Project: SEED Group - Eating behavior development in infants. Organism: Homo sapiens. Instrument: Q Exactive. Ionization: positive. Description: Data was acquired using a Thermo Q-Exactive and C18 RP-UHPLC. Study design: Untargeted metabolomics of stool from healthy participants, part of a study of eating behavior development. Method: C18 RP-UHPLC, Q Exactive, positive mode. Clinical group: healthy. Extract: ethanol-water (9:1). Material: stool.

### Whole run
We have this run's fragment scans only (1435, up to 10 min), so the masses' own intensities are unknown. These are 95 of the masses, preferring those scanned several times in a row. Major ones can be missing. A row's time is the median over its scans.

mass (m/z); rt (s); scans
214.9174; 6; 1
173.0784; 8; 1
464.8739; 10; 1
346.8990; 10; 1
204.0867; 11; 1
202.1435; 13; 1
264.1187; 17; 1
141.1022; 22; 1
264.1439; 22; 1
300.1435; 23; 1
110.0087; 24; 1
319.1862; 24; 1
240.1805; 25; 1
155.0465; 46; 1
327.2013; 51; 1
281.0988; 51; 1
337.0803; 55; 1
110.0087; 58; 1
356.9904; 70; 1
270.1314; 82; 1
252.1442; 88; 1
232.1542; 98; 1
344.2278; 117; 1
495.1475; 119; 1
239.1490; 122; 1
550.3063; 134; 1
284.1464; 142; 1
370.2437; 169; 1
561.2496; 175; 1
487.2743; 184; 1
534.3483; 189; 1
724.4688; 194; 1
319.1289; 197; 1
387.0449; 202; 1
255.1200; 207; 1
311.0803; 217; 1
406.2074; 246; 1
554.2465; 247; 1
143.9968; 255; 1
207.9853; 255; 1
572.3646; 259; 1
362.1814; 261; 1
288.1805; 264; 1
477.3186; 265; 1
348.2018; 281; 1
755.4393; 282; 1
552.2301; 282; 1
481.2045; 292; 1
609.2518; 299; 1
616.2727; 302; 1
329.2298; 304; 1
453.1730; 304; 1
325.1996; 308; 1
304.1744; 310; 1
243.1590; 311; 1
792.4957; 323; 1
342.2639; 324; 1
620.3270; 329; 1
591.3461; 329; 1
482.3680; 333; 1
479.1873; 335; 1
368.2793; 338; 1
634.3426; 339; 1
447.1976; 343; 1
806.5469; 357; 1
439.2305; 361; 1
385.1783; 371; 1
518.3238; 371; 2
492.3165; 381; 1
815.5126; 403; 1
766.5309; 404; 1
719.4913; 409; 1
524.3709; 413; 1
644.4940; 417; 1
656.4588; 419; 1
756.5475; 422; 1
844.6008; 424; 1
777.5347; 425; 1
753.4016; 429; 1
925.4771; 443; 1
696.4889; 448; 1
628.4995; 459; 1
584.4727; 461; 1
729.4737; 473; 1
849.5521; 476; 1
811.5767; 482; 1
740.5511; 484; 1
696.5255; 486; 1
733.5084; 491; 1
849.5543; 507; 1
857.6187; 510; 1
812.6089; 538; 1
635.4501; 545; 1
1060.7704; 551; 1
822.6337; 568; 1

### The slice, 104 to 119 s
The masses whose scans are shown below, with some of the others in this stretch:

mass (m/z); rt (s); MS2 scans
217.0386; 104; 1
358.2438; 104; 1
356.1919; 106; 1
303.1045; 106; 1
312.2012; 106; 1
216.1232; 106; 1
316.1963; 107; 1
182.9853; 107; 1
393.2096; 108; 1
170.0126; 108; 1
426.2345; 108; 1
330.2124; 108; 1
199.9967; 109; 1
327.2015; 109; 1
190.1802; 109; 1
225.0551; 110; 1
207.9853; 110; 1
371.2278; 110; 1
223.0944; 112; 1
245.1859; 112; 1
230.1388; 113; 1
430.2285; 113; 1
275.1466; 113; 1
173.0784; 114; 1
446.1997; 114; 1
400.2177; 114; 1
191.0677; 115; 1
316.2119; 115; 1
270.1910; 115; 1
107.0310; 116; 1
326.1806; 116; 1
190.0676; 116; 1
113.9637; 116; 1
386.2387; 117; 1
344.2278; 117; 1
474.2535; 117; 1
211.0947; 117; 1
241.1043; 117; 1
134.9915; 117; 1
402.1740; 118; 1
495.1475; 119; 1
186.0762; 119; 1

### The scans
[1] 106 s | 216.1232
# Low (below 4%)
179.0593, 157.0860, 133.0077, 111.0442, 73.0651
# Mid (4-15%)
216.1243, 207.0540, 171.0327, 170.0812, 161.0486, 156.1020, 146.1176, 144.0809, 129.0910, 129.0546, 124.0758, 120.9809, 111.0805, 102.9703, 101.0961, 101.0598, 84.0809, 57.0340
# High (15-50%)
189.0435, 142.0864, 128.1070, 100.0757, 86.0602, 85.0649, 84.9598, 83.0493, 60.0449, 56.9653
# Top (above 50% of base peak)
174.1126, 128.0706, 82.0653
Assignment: C10H18NO4+; most likely C10H17NO4 as [M+H]+. No structure assigned.
Assigned peaks: 216.1243 C10H18NO4+ precursor | 174.1126 C8H16NO3+ | 170.0812 C8H12NO3+ | 156.1020 C8H14NO2+ | 146.1176 C7H16NO2+ | 144.0809 C10H10N+ | 142.0864 C7H12NO2+ | 129.0910 C7H13O2+ | 129.0546 C6H9O3+ | 128.1070 C7H14NO+ | 128.0706 C6H10NO2+ | 124.0758 C7H10NO+ | 111.0805 C7H11O+ | 101.0961 C6H13O+ | 101.0598 C5H9O2+ | 100.0757 C5H10NO+ | 86.0602 C4H8NO+ | 85.0649 C5H9O+ | 84.0809 C5H10N+ | 83.0493 C5H7O+ | 82.0653 C5H8N+ | 60.0449 C2H6NO+ | 57.0340 C3H5O+

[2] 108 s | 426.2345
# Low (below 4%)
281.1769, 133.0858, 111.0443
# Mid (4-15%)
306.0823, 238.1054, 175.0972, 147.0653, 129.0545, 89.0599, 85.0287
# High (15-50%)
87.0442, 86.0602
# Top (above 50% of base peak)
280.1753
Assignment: Ion formula probably C19H32N5O6+. Another ion of the same compound would help confirm this.
Assigned peaks: 280.1753 C12H26NO6+ | 238.1054 C10H14N4O3+• | 147.0653 C6H11O4+ | 129.0545 C6H9O3+ | 89.0599 C4H9O2+ | 87.0442 C4H7O2+ | 86.0602 C4H8NO+ | 85.0287 C4H5O2+

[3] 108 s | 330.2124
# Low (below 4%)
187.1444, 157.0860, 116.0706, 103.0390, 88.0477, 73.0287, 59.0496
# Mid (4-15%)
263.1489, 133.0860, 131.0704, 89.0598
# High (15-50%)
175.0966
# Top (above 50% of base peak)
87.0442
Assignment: Composition C13H32NO8+; not identified further. Another ion of the same compound would help confirm this.
Assigned peaks: 263.1489 C12H23O6+ | 175.0966 C8H15O4+ | 131.0704 C6H11O3+ | 89.0598 C4H9O2+ | 87.0442 C4H7O2+

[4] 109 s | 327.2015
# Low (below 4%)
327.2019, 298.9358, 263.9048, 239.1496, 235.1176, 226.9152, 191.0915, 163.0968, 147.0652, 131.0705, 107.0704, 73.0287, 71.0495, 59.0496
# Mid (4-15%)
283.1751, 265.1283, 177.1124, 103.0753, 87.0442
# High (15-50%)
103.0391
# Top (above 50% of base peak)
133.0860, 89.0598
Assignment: Best structure, with high confidence: heptaethylene glycol, OCCOCCOCCOCCOCCOCCOCCO (C14H30O8, [M+H]+).
Assigned peaks: 327.2019 C14H31O8+ precursor | 283.1751 C12H27O7+ | 265.1283 C11H21O7+ | 177.1124 C8H17O4+ (piece *CCOCCOCCOCCO) | 103.0753 C5H11O2+ | 103.0391 C4H7O3+ | 89.0598 C4H9O2+ (piece *CCOCCO) | 87.0442 C4H7O2+
Chance of each structure for C14H30O8 [M+H]+: heptaethylene glycol, OCCOCCOCCOCCOCCOCCOCCO 95% | not listed 5%

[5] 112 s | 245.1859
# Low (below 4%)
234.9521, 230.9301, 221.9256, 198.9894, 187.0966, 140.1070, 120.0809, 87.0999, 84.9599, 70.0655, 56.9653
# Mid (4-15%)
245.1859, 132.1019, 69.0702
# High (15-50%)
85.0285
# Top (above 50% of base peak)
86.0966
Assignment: Level 3: C12H24N2O3 | [M+H]+ | Leucylleucine or isomer | CC(C)CC(N)C(=O)NC(CC(C)C)C(=O)O Ambiguous: H-Leu-Ile-OH (CCC(C)C(NC(=O)C(N)CC(C)C)C(=O)O) fits too.
Assigned peaks: 245.1859 C12H25N2O3+ precursor | 132.1019 C6H14NO2+ | 120.0809 C8H10N+ | 86.0966 C5H12N+ | 70.0655 C4H8N+

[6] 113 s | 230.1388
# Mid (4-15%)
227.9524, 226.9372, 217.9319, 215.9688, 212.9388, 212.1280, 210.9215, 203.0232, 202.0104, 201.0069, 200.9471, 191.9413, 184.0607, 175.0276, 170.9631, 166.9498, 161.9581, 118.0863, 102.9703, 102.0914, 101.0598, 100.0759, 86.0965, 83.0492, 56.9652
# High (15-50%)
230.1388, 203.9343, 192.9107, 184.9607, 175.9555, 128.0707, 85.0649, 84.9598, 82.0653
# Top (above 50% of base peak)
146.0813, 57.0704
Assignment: Composition C11H20NO4+; not identified further.
Assigned peaks: 230.1388 C11H20NO4+ precursor | 212.1280 C11H18NO3+ | 146.0813 C6H12NO3+ | 128.0707 C6H10NO2+ | 118.0863 C5H12NO2+ | 102.0914 C5H12NO+ | 101.0598 C5H9O2+ | 100.0759 C5H10NO+ | 86.0965 C5H12N+ | 85.0649 C5H9O+ | 83.0492 C5H7O+ | 82.0653 C5H8N+ | 57.0704 C4H9+

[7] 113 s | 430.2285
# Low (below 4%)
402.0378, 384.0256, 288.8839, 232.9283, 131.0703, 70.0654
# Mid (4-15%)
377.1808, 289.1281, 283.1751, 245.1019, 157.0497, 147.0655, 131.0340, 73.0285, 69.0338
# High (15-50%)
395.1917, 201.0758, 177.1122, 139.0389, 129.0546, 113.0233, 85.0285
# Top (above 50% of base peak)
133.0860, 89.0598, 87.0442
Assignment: C17H36NO11+; most likely C17H32O11 as [M+NH4]+. No structure assigned.
Assigned peaks: 395.1917 C17H31O10+ | 377.1808 C17H29O9+ | 283.1751 C12H27O7+ | 201.0758 C9H13O5+ | 177.1122 C8H17O4+ | 157.0497 C7H9O4+ | 147.0655 C6H11O4+ | 139.0389 C7H7O3+ | 131.0340 C5H7O4+ | 129.0546 C6H9O3+ | 113.0233 C5H5O3+ | 89.0598 C4H9O2+ | 87.0442 C4H7O2+ | 85.0285 C4H5O2+ | 73.0285 C3H5O2+ | 69.0338 C4H5O+

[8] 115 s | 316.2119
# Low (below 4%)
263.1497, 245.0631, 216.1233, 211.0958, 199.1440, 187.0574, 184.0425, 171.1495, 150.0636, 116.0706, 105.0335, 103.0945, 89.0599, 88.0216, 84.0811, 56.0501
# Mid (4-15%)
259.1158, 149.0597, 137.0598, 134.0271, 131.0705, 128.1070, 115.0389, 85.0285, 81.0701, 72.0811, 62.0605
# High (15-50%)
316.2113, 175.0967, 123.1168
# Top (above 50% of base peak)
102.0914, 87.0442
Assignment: C16H30NO5+; most likely C16H29NO5 as [M+H]+. No structure assigned.
Assigned peaks: 316.2113 C16H30NO5+ precursor | 175.0967 C8H15O4+ | 149.0597 C9H9O2+ | 137.0598 C8H9O2+ | 131.0705 C6H11O3+ | 128.1070 C7H14NO+ | 123.1168 C9H15+ | 115.0389 C5H7O3+ | 102.0914 C5H12NO+ | 87.0442 C4H7O2+ | 85.0285 C4H5O2+ | 81.0701 C6H9+ | 72.0811 C4H10N+ | 62.0605 C2H8NO+
Chance of each structure for C16H29NO5 [M+H]+: COC(=O)CCC(=O)OCCN1C(C)(C)CC(O)CC1(C)C 22% | CC1(C)CC(OC(=O)CCCC(=O)O)CC(C)(C)N1CCO (in silico) 9% | C=C(CC(=O)OC)OOCCN1C(C)(C)CC(O)CC1(C)C 6% | not listed 63%

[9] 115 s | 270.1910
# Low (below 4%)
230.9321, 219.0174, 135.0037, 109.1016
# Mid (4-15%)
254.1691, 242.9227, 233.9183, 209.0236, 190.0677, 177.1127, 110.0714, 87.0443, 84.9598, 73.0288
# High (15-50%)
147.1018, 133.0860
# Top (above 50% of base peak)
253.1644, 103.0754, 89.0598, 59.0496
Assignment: Best structure, with high confidence: 2,5,8,11,14-Pentaoxahexadecan-16-ol, COCCOCCOCCOCCOCCO (C11H24O6, [M+NH4]+).
Assigned peaks: 253.1644 C11H25O6+ | 177.1127 C8H17O4+ | 147.1018 C7H15O3+ (piece *CCOCCOCCOC) | 103.0754 C5H11O2+ (piece *CCOCCOC) | 89.0598 C4H9O2+ | 87.0443 C4H7O2+ | 73.0288 C3H5O2+ | 59.0496 C3H7O+
Chance of each structure for C11H24O6 [M+NH4]+: 2,5,8,11,14-Pentaoxahexadecan-16-ol, COCCOCCOCCOCCOCCO 91% | not listed 9%

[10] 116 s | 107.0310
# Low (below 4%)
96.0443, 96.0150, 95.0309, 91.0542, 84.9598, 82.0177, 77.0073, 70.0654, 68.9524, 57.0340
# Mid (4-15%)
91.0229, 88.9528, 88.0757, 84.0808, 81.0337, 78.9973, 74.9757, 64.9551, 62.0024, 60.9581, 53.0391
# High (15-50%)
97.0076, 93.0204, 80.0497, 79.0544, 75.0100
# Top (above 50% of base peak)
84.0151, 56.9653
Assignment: No annotation.

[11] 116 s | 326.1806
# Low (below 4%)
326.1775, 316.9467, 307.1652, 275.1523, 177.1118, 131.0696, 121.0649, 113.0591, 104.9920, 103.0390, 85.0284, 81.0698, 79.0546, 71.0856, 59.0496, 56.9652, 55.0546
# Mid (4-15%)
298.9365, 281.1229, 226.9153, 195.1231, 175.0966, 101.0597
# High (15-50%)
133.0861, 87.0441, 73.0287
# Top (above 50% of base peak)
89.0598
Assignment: Ranked ion formulas (unconfirmed): C13H28NO8+, score 0.77. Top candidate: [M+NH4]+ of C13H24O8. If C13H28NO8+: fragment formulas: 281.1229 C11H21O8+, 195.1231 C8H19O5+, 175.0966 C8H15O4+, 101.0597 C5H9O2+, 89.0598 C4H9O2+, 87.0441 C4H7O2+, 73.0287 C3H5O2+.

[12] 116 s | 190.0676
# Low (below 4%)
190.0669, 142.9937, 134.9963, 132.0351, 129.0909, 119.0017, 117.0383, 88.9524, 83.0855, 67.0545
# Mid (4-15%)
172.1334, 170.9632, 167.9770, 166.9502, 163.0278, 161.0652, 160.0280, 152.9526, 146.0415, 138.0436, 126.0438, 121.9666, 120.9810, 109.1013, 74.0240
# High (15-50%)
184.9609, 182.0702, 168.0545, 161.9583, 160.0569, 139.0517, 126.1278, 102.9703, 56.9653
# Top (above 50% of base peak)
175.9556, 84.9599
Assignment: Precursor loses CH2O to 160.0569.

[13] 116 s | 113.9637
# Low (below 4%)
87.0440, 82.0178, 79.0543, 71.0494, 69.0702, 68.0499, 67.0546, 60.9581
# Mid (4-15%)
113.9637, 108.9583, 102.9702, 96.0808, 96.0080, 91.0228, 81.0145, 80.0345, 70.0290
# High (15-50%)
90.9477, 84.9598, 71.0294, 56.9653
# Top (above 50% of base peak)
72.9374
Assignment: Reads as iron adduct ion (FeC2H4NO+).

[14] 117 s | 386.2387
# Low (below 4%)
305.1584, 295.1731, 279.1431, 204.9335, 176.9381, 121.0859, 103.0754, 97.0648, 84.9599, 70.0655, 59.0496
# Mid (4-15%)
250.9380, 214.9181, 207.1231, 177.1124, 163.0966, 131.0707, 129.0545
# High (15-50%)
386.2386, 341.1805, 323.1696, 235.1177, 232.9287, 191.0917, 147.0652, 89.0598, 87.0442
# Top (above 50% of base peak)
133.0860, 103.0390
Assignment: C16H36NO9+; most likely C16H32O9 as [M+NH4]+. No structure assigned.
Assigned peaks: 386.2386 C16H36NO9+ precursor | 341.1805 C14H29O9+ | 323.1696 C14H27O8+ | 207.1231 C9H19O5+ | 191.0917 C8H15O5+ | 177.1124 C8H17O4+ | 163.0966 C7H15O4+ | 147.0652 C6H11O4+ | 131.0707 C6H11O3+ | 129.0545 C6H9O3+ | 103.0390 C4H7O3+ | 89.0598 C4H9O2+ | 87.0442 C4H7O2+
Chance of each structure for C16H32O9 [M+NH4]+: CCOC(=O)COCCOCCOCCOCCOCCOCCO 14% | not listed 86%

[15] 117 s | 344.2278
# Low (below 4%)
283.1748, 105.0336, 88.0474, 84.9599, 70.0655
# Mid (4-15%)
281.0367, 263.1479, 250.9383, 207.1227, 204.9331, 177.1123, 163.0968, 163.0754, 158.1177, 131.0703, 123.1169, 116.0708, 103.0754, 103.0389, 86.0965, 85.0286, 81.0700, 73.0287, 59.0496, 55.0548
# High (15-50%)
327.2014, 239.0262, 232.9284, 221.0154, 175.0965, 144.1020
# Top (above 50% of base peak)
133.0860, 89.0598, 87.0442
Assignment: Composition C14H34NO8+; not identified further. Likely class: Organooxygen compounds. This scan alone may not settle the call.
Assigned peaks: 327.2014 C14H31O8+ | 263.1479 C12H23O6+ | 177.1123 C8H17O4+ | 175.0965 C8H15O4+ | 163.0968 C7H15O4+ | 163.0754 C10H11O2+ | 158.1177 C8H16NO2+ | 131.0703 C6H11O3+ | 123.1169 C9H15+ | 103.0754 C5H11O2+ | 103.0389 C4H7O3+ | 89.0598 C4H9O2+ | 87.0442 C4H7O2+ | 85.0286 C4H5O2+ | 81.0700 C6H9+ | 73.0287 C3H5O2+ | 59.0496 C3H7O+ | 55.0548 C4H7+

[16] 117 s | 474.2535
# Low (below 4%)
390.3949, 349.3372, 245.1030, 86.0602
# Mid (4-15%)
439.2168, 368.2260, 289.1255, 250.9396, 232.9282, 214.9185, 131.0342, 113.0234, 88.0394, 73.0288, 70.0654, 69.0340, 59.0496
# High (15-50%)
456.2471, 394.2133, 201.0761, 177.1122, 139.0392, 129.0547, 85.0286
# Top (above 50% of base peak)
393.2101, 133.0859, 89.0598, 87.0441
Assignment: C19H40NO12+; most likely C19H36O12 as [M+NH4]+. No structure assigned.
Assigned peaks: 439.2168 C19H35O11+ | 201.0761 C9H13O5+ | 177.1122 C8H17O4+ | 139.0392 C7H7O3+ | 131.0342 C5H7O4+ | 129.0547 C6H9O3+ | 113.0234 C5H5O3+ | 89.0598 C4H9O2+ | 87.0441 C4H7O2+ | 85.0286 C4H5O2+ | 73.0288 C3H5O2+ | 69.0340 C4H5O+ | 59.0496 C3H7O+
Chance of each structure for C19H36O12 [M+NH4]+: O=C(CC(=O)OCCOCCOCCOCCO)OCCOCCOCCOCCO 26% | O=C(CCC(O)C(=O)OCCOCCOCCOCCO)OCCOCCOCCO (in silico) 6% | not listed 68%

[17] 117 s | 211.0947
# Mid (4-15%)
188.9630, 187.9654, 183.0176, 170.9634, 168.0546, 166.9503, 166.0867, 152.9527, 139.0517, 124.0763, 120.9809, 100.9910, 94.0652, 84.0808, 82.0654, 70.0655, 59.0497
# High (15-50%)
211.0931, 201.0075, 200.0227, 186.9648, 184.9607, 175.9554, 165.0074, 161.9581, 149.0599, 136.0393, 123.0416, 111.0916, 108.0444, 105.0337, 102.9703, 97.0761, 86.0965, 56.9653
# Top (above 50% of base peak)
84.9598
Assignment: By mass alone: 166.0867 C9H12NO2+, 94.0652 C6H8N+, 82.0654 C5H8N+, 70.0655 C4H8N+, 59.0497 C3H7O+.

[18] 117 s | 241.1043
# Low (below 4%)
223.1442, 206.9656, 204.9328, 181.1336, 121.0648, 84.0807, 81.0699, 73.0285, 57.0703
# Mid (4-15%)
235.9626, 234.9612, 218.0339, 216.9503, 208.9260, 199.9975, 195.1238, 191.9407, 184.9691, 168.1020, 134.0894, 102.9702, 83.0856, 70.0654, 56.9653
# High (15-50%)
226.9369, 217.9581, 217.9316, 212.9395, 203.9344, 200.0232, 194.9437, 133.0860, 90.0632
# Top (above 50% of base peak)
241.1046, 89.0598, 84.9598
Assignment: By mass alone: 89.0598 C4H9O2+, 84.0807 C5H10N+, 83.0856 C6H11+, 73.0285 C3H5O2+, 70.0654 C4H8N+. Often a marker: 89.0598 (polyethylene glycol unit); isomers are possible.

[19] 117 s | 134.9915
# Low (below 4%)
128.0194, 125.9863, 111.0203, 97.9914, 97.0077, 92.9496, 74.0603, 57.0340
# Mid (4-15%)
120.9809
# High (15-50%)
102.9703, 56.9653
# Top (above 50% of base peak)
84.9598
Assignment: Likely inorganic or metal-containing ion. This scan alone may not settle the call.

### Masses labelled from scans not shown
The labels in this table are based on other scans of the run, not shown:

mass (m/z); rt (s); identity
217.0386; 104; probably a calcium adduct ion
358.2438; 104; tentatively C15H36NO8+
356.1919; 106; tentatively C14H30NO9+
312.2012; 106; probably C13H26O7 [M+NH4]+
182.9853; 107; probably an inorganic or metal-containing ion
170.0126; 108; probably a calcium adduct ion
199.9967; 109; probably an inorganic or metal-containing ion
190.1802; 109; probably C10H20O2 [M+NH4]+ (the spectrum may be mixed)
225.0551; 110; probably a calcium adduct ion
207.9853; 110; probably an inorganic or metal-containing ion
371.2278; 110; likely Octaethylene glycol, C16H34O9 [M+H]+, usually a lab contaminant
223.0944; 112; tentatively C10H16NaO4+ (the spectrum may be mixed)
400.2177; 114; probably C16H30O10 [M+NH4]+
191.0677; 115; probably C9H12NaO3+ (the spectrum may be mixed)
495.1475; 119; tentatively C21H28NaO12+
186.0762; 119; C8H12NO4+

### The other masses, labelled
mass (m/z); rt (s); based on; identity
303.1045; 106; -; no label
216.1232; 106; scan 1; probably C10H17NO4 [M+H]+
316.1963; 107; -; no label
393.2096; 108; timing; probably [M+Na]+ of the molecule that gives 371.2278 (likely Octaethylene glycol), usually a lab contaminant
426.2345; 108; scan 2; tentatively C19H32N5O6+
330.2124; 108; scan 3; probably C13H32NO8+
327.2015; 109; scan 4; heptaethylene glycol, C14H30O8 [M+H]+, usually a lab contaminant
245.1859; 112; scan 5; tentatively Leucylleucine or an isomer, C12H24N2O3 [M+H]+
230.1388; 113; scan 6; C11H20NO4+
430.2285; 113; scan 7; probably C17H32O11 [M+NH4]+
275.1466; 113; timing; probably [M+Na]+ of the molecule that gives 270.1910 (2,5,8,11,14-Pentaoxahexadecan-16-ol), usually a lab contaminant
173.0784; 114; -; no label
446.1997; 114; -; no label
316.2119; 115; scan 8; probably C16H29NO5 [M+H]+
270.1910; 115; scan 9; 2,5,8,11,14-Pentaoxahexadecan-16-ol, C11H24O6 [M+NH4]+, usually a lab contaminant
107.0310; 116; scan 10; no label
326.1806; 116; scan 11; no label
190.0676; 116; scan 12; no label
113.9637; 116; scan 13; probably an iron adduct ion
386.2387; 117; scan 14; probably C16H32O9 [M+NH4]+
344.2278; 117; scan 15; probably C14H34NO8+
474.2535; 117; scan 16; probably C19H36O12 [M+NH4]+
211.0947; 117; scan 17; no label
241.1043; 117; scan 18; no label
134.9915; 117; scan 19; probably an inorganic or metal-containing ion
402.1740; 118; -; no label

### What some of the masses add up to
- At 110 s, 2 masses probably come from one molecule, likely Octaethylene glycol (C16H34O9), usually a lab contaminant: 371.2278 [M+H]+ and 393.2096 [M+Na]+.
- At 115 s, 2 masses probably come from one molecule, 2,5,8,11,14-Pentaoxahexadecan-16-ol (C11H24O6), usually a lab contaminant: 270.1910 [M+NH4]+ and 275.1466 [M+Na]+.